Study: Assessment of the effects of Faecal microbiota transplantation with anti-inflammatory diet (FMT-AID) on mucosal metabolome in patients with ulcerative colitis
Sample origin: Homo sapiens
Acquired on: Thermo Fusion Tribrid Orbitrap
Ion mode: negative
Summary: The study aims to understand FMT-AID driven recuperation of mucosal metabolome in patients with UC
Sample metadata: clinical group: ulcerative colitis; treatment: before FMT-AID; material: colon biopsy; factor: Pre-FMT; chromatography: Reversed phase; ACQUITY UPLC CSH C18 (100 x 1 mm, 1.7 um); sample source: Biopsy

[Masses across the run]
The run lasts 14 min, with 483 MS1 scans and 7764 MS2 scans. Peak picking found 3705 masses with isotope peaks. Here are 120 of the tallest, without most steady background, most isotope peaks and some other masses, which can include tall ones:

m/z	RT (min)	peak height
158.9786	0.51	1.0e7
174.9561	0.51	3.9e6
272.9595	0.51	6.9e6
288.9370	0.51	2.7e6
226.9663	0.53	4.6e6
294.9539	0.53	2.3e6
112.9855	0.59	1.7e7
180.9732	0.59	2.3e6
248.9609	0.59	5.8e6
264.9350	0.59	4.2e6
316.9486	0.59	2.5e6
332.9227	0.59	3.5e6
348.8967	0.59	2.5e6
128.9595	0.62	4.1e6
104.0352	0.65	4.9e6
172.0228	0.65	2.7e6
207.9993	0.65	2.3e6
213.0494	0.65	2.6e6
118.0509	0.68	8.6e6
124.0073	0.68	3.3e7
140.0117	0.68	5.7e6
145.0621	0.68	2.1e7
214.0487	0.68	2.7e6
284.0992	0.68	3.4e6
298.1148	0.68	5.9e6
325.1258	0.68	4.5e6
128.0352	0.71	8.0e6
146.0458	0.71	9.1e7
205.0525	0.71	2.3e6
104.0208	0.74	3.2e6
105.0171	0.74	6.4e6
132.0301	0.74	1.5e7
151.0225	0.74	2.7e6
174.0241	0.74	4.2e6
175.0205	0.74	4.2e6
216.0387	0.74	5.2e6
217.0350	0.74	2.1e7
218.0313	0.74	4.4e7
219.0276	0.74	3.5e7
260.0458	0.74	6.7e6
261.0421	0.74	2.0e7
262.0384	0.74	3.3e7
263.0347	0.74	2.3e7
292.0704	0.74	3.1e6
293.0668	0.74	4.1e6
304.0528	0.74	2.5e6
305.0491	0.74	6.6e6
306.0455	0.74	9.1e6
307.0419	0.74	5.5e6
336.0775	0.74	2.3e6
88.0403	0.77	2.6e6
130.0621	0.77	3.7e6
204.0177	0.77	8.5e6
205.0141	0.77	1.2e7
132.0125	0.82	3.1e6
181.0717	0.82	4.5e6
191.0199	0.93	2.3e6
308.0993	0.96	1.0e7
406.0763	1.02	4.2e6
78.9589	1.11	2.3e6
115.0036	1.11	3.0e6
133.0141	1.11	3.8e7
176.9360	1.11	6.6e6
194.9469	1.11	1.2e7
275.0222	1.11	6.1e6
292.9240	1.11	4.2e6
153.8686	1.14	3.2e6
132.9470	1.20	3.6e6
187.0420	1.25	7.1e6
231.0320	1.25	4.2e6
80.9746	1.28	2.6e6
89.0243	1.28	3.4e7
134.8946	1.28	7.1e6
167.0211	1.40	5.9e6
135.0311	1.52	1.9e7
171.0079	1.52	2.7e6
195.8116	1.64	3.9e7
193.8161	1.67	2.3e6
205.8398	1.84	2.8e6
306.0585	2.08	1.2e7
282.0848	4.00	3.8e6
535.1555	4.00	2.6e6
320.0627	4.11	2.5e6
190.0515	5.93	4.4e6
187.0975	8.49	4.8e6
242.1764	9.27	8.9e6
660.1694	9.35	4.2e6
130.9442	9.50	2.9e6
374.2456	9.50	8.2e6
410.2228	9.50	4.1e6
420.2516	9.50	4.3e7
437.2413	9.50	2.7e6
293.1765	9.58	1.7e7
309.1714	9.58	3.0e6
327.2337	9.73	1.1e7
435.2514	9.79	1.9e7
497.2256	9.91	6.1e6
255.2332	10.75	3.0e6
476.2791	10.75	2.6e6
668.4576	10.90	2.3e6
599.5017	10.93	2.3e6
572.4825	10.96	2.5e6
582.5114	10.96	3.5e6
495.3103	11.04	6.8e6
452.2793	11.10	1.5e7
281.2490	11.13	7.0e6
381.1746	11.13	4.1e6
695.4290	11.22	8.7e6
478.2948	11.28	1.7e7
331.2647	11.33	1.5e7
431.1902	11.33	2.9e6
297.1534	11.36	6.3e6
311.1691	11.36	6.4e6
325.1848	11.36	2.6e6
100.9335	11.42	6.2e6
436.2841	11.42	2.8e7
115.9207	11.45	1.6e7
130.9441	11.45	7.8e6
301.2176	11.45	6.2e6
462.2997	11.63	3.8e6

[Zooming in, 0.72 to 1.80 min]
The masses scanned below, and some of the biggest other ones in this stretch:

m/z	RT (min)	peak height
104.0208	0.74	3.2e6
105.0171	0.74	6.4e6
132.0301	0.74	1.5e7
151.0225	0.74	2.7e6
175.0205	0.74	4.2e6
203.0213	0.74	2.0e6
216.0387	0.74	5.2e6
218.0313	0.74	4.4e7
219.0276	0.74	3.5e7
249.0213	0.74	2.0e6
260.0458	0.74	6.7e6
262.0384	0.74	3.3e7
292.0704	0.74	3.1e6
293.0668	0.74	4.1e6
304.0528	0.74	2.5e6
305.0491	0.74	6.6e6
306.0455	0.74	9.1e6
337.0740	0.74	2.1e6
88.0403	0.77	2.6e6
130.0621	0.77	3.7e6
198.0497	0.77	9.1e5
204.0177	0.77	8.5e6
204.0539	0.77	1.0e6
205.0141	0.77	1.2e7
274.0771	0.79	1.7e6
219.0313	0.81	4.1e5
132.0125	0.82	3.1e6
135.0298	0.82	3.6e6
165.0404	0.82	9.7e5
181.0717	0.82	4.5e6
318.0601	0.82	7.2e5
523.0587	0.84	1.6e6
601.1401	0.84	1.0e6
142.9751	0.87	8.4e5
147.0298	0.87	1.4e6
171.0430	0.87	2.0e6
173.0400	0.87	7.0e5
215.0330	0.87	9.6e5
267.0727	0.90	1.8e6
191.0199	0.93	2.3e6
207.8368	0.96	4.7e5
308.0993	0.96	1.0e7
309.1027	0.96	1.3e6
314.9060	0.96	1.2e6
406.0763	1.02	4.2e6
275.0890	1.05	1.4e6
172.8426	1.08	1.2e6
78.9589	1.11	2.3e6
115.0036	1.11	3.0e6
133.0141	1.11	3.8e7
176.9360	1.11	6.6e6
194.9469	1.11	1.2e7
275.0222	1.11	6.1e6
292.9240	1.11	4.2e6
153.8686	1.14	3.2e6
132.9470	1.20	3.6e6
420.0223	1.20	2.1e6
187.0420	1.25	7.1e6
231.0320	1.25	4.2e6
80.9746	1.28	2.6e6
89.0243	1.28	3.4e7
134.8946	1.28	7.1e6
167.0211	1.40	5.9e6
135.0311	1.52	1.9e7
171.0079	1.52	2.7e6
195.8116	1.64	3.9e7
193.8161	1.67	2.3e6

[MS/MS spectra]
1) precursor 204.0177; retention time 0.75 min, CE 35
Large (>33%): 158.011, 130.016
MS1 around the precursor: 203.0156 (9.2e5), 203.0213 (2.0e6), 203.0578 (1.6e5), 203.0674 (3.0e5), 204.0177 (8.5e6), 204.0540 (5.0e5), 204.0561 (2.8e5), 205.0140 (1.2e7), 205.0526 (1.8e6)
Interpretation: Likely metal adduct ion. Confidence 0.64.

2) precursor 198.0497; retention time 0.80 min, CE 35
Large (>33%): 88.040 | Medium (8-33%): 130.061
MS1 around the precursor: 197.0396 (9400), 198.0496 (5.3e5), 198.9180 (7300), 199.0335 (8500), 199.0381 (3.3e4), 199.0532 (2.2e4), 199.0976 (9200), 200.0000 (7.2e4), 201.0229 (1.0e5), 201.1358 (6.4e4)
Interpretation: Likely formula C4H9N3O2 ([M-H+HCOONa]-, ion C5H9N3NaO4-). This ion alone may not settle the call. Confidence 0.76.
Assigned peaks: 130.061 C4H8N3O2- (CHNaO2 lost) | 88.040 C3H6NO2-

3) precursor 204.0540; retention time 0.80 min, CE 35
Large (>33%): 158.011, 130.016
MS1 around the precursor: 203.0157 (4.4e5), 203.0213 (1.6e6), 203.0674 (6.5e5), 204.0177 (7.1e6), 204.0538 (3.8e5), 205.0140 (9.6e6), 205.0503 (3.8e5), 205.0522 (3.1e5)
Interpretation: Neutral losses: C2H6O to 158.011. Tentative formulas, best first: C6H11N3O3P-, score 0.12. The spectrum may be mixed.

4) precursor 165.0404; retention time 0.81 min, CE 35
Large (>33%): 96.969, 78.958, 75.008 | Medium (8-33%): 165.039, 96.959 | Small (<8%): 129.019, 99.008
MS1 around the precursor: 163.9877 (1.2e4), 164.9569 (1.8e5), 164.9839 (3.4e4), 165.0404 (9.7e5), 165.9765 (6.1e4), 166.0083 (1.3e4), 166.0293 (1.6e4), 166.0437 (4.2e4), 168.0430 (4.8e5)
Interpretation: Ion formula C5H9O6-; adduct and structure open. Some main peaks are unassigned, so the spectrum may be mixed.

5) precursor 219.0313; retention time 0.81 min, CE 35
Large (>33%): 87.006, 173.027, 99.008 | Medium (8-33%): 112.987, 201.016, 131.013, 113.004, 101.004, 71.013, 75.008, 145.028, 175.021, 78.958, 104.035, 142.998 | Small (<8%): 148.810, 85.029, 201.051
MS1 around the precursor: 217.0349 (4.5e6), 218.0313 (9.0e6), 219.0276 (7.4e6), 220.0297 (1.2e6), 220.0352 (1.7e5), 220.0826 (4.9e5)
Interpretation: No annotation. The spectrum may be mixed.

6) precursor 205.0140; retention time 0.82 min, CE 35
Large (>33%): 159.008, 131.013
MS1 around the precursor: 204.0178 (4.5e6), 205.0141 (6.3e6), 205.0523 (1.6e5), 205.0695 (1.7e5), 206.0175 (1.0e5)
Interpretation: Likely inorganic or metal-containing ion. This scan alone may not settle the call. Confidence 0.78.

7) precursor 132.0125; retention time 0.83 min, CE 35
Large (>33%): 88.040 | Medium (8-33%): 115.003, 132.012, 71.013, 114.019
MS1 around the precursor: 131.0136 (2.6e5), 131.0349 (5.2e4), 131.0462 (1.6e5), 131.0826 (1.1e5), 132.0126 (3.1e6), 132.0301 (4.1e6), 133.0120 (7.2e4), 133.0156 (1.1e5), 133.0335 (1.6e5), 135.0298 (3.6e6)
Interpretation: Likely inorganic or metal-containing ion. This scan alone may not settle the call. Confidence 0.78. The spectrum may be mixed.

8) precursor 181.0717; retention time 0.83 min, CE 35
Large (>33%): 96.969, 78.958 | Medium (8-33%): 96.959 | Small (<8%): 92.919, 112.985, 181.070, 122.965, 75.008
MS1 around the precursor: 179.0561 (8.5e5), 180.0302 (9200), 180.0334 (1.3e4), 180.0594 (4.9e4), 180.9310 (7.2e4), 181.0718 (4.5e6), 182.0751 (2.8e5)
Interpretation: Best ion formula, uncertain: C6H13O6-. This scan alone may not settle the call. Some main peaks are unassigned, so the spectrum may be mixed.

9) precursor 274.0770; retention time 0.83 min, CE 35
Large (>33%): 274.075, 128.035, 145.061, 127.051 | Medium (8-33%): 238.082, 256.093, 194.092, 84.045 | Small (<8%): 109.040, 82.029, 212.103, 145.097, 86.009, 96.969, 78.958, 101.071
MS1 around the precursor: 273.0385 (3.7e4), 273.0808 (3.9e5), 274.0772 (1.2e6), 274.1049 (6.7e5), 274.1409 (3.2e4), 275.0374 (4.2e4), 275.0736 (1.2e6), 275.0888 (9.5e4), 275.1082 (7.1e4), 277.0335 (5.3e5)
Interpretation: No confident match or formula.

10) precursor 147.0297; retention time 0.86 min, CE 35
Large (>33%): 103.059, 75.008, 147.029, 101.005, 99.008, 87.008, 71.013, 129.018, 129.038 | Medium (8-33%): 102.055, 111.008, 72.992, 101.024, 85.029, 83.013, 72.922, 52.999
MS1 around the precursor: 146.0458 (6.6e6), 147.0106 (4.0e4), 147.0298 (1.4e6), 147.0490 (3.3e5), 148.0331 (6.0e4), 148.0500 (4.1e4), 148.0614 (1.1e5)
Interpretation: Ion formula C5H7O5-; adduct and structure open. Confidence 0.98.
Assigned peaks: 147.029 C5H7O5- (precursor) | 129.018 C5H5O4- (H2O lost) | 111.008 C5H3O3- (2 H2O lost) | 101.024 C4H5O3- (CH2O2 lost) | 99.008 C4H3O3- (CH4O2 lost) | 87.008 C3H3O3- (C2H4O2 lost) | 85.029 C4H5O2- (CH2O3 lost) | 83.013 C4H3O2- (CH2O2 + H2O lost) | 75.008 C2H3O3- (C3H4O2 lost) | 72.992 C2HO3- (C3H6O2 lost) | 71.013 C3H3O2- (C2H4O3 lost)

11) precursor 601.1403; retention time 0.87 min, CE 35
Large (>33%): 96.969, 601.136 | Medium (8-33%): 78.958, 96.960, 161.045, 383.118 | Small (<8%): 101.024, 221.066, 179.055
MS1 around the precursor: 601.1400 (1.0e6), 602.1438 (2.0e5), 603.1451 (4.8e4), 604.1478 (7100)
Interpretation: Unassigned.

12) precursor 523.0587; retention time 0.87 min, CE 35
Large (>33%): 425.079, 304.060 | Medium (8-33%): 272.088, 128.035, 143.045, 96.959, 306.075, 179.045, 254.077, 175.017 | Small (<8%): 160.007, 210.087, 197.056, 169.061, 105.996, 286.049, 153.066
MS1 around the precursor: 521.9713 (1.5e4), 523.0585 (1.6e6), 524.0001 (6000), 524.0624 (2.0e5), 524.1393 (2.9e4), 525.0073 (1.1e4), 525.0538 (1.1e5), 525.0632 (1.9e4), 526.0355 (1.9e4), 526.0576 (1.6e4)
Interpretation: Neutral losses: H3PO4 to 425.079.

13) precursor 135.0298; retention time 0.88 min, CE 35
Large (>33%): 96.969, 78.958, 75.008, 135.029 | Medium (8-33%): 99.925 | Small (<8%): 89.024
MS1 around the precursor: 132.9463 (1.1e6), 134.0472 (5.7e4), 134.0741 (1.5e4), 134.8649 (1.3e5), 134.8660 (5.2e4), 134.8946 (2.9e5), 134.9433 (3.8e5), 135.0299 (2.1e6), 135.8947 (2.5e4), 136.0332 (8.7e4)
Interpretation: Best ion formula, uncertain: C4H7O5-. May be an in-source fragment. Some main peaks are unassigned, so the spectrum may be mixed.

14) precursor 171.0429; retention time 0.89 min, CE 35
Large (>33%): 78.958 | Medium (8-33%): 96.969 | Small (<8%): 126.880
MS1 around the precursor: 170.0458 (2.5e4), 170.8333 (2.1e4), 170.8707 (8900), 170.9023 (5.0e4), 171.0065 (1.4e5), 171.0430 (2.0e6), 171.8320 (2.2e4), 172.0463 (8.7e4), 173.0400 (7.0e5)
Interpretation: Likely inorganic or metal-containing ion. Confidence 0.80.

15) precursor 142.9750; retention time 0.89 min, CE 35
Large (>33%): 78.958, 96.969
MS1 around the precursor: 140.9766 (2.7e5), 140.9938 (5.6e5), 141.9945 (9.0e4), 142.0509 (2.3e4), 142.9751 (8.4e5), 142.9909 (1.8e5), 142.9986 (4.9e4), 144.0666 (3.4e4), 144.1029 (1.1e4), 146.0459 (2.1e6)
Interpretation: Best ion formula, uncertain: CH4O6P-. Confidence 0.87.
Assigned peaks: 96.969 H2O4P- (CH2O2 lost) | 78.958 O3P- (CH2O2 + H2O lost)

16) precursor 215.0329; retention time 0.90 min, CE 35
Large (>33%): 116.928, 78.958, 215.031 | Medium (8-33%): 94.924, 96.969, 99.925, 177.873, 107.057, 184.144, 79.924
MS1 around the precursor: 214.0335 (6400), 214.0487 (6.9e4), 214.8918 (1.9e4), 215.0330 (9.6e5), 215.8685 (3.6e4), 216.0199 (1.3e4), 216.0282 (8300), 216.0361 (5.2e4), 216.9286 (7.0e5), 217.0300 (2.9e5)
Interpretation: Best ion formula, uncertain: C5H12O7P-. This scan alone may not settle the call. Some main peaks are unassigned, so the spectrum may be mixed.

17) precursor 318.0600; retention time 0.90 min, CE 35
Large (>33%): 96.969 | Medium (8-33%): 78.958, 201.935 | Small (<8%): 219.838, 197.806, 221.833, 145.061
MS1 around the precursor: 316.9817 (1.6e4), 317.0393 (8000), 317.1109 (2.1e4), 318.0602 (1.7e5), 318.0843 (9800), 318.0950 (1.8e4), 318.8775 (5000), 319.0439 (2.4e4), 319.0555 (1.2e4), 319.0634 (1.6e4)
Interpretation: Ion formula C8H17NO10P-; adduct and structure open. This scan alone may not settle the call. Confidence 0.97.
Assigned peaks: 96.969 H2O4P- | 78.958 O3P-

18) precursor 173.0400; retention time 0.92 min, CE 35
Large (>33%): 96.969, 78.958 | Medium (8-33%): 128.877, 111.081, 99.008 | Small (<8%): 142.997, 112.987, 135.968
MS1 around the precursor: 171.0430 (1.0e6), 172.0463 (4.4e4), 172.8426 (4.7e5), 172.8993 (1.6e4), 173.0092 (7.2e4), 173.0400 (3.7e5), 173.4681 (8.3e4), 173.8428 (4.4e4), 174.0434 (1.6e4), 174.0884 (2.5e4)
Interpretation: Not annotated. The spectrum may be mixed.

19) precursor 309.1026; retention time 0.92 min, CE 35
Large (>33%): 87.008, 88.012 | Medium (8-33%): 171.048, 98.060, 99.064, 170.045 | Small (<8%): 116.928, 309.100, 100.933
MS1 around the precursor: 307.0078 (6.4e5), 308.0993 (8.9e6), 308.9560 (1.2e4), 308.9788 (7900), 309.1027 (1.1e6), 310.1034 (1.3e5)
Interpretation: [M-H]- of C11H19NO9, probably N-acetylneuraminate, CC(=O)NC1C(O)CC(O)(C(=O)O)OC1C(O)C(O)CO. Confidence 0.75. Class: Organooxygen compounds. What was isolated is the M+1 isotope of that ion.

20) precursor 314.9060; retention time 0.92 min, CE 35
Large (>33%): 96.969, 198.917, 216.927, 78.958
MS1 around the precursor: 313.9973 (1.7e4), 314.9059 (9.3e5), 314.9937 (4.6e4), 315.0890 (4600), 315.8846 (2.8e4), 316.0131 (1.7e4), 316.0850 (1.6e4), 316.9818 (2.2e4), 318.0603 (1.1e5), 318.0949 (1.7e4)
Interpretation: Likely inorganic or metal-containing ion. Confidence 0.80.

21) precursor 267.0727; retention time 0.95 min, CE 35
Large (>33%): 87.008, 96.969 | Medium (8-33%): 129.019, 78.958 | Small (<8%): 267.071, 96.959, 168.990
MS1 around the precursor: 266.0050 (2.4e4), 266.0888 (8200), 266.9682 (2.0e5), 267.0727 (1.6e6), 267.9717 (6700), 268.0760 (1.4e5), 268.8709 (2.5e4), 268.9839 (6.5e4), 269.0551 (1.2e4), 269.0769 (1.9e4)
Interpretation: [M-H]- of C9H16O9, probably deamino-beta-neuraminic acid, O=C(O)C1(O)CC(O)C(O)C(C(O)C(O)CO)O1. Confidence 0.75. Class: Organooxygen compounds.
Structure candidates for C9H16O9 [M-H]-, most likely first: deamino-beta-neuraminic acid, O=C(O)C1(O)CC(O)C(O)C(C(O)C(O)CO)O1 (0.75) | siaX, O=C(O)C(=O)CC(O)C(O)C(O)C(O)C(O)CO (0.03) | none of these (0.22)
Assigned peaks: 267.071 C9H15O9- (precursor) | 129.019 C5H5O4- | 87.008 C3H3O3-

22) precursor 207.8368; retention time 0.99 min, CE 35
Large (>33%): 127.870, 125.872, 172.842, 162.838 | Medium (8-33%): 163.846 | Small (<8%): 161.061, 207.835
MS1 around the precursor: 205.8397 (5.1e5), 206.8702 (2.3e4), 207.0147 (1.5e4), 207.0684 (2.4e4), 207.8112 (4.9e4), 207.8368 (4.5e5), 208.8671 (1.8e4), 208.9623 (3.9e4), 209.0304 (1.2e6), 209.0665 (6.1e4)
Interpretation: Likely inorganic or metal-containing ion. Confidence 0.80.

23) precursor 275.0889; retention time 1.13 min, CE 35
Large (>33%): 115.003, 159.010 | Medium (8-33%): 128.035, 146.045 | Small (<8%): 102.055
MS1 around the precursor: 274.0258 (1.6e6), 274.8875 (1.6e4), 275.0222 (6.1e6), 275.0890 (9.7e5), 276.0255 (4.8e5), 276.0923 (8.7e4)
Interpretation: Tentatively .gamma.-Glutamyl-L-glutamic Acid, NC(CCC(=O)NC(CCC(=O)O)C(=O)O)C(=O)O (C10H16N2O7, [M-H]-). Confidence 0.70. Class: Carboxylic acids and derivatives. The spectrum may be mixed.
Structure candidates for C10H16N2O7 [M-H]-, most likely first: .gamma.-Glutamyl-L-glutamic Acid, NC(CCC(=O)NC(CCC(=O)O)C(=O)O)C(=O)O (0.70) | Glu-glu, NC(CCC(=O)O)C(=O)NC(CCC(=O)O)C(=O)O (0.21) | none of these (0.09)
Assigned peaks: 146.045 C5H8NO4- | 128.035 C5H6NO3- | 115.003 C4H3O4- | 102.055 C4H8NO2-

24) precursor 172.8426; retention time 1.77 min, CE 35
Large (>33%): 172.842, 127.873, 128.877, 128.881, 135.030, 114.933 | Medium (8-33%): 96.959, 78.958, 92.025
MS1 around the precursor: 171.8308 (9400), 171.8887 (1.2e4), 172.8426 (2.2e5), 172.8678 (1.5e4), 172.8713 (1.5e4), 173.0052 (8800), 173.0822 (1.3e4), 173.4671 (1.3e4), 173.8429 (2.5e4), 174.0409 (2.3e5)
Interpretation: Likely inorganic or metal-containing ion. Confidence 0.80.

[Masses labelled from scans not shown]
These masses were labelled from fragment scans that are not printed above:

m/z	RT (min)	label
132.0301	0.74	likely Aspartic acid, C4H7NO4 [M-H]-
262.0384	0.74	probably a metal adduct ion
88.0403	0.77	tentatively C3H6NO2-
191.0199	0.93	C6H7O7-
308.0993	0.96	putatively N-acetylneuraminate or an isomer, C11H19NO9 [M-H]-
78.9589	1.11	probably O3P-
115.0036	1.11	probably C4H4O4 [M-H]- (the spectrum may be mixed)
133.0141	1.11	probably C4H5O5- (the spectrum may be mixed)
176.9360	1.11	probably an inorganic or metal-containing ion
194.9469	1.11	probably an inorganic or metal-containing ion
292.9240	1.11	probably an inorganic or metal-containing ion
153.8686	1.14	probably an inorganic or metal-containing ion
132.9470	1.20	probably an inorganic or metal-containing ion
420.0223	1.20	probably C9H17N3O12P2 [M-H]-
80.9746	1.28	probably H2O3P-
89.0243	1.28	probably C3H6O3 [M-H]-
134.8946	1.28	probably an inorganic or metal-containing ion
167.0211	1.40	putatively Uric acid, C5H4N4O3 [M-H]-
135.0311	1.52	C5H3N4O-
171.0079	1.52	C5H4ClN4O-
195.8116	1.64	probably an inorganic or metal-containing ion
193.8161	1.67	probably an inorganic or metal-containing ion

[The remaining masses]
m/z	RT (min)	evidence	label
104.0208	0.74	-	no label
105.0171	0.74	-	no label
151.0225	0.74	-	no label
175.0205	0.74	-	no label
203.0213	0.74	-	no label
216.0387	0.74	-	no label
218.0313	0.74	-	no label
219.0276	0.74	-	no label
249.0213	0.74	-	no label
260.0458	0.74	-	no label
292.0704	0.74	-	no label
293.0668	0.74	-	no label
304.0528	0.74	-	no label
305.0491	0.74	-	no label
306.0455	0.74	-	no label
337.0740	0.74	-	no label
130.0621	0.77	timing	probably [M-H]- of the molecule that gives 198.0497 (C4H9N3O2)
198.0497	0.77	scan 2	probably C4H9N3O2 [M-H+HCOONa]-
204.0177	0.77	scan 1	probably a metal adduct ion
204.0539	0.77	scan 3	no label
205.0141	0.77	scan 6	probably an inorganic or metal-containing ion
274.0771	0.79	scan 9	no label
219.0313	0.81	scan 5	no label
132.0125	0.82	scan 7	probably an inorganic or metal-containing ion
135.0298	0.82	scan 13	tentatively C4H7O5- (the spectrum may be mixed)
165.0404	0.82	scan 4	probably C5H9O6- (the spectrum may be mixed)
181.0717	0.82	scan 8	tentatively C6H13O6- (the spectrum may be mixed)
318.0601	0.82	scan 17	probably C8H17NO10P-
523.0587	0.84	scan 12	no label
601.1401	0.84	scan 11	no label
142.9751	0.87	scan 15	tentatively CH4O6P-
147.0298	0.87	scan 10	C5H7O5-
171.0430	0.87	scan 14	probably an inorganic or metal-containing ion
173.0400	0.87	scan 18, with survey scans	probably an isotope peak of 171.0430
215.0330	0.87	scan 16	tentatively C5H12O7P- (the spectrum may be mixed)
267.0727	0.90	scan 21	likely deamino-beta-neuraminic acid, C9H16O9 [M-H]-
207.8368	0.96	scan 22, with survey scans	probably an isotope peak of 205.8397
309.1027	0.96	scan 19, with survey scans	probably an isotope peak of 308.0993
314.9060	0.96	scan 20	probably an inorganic or metal-containing ion
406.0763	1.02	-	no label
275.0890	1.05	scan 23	tentatively .gamma.-Glutamyl-L-glutamic Acid, C10H16N2O7 [M-H]- (the spectrum may be mixed)
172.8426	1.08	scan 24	probably an inorganic or metal-containing ion
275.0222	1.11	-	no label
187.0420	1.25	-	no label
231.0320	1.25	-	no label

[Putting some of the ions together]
- At 0.77 min, 2 masses probably come from one molecule, C4H9N3O2: 198.0497 [M-H+HCOONa]- and 130.0621 [M-H]-.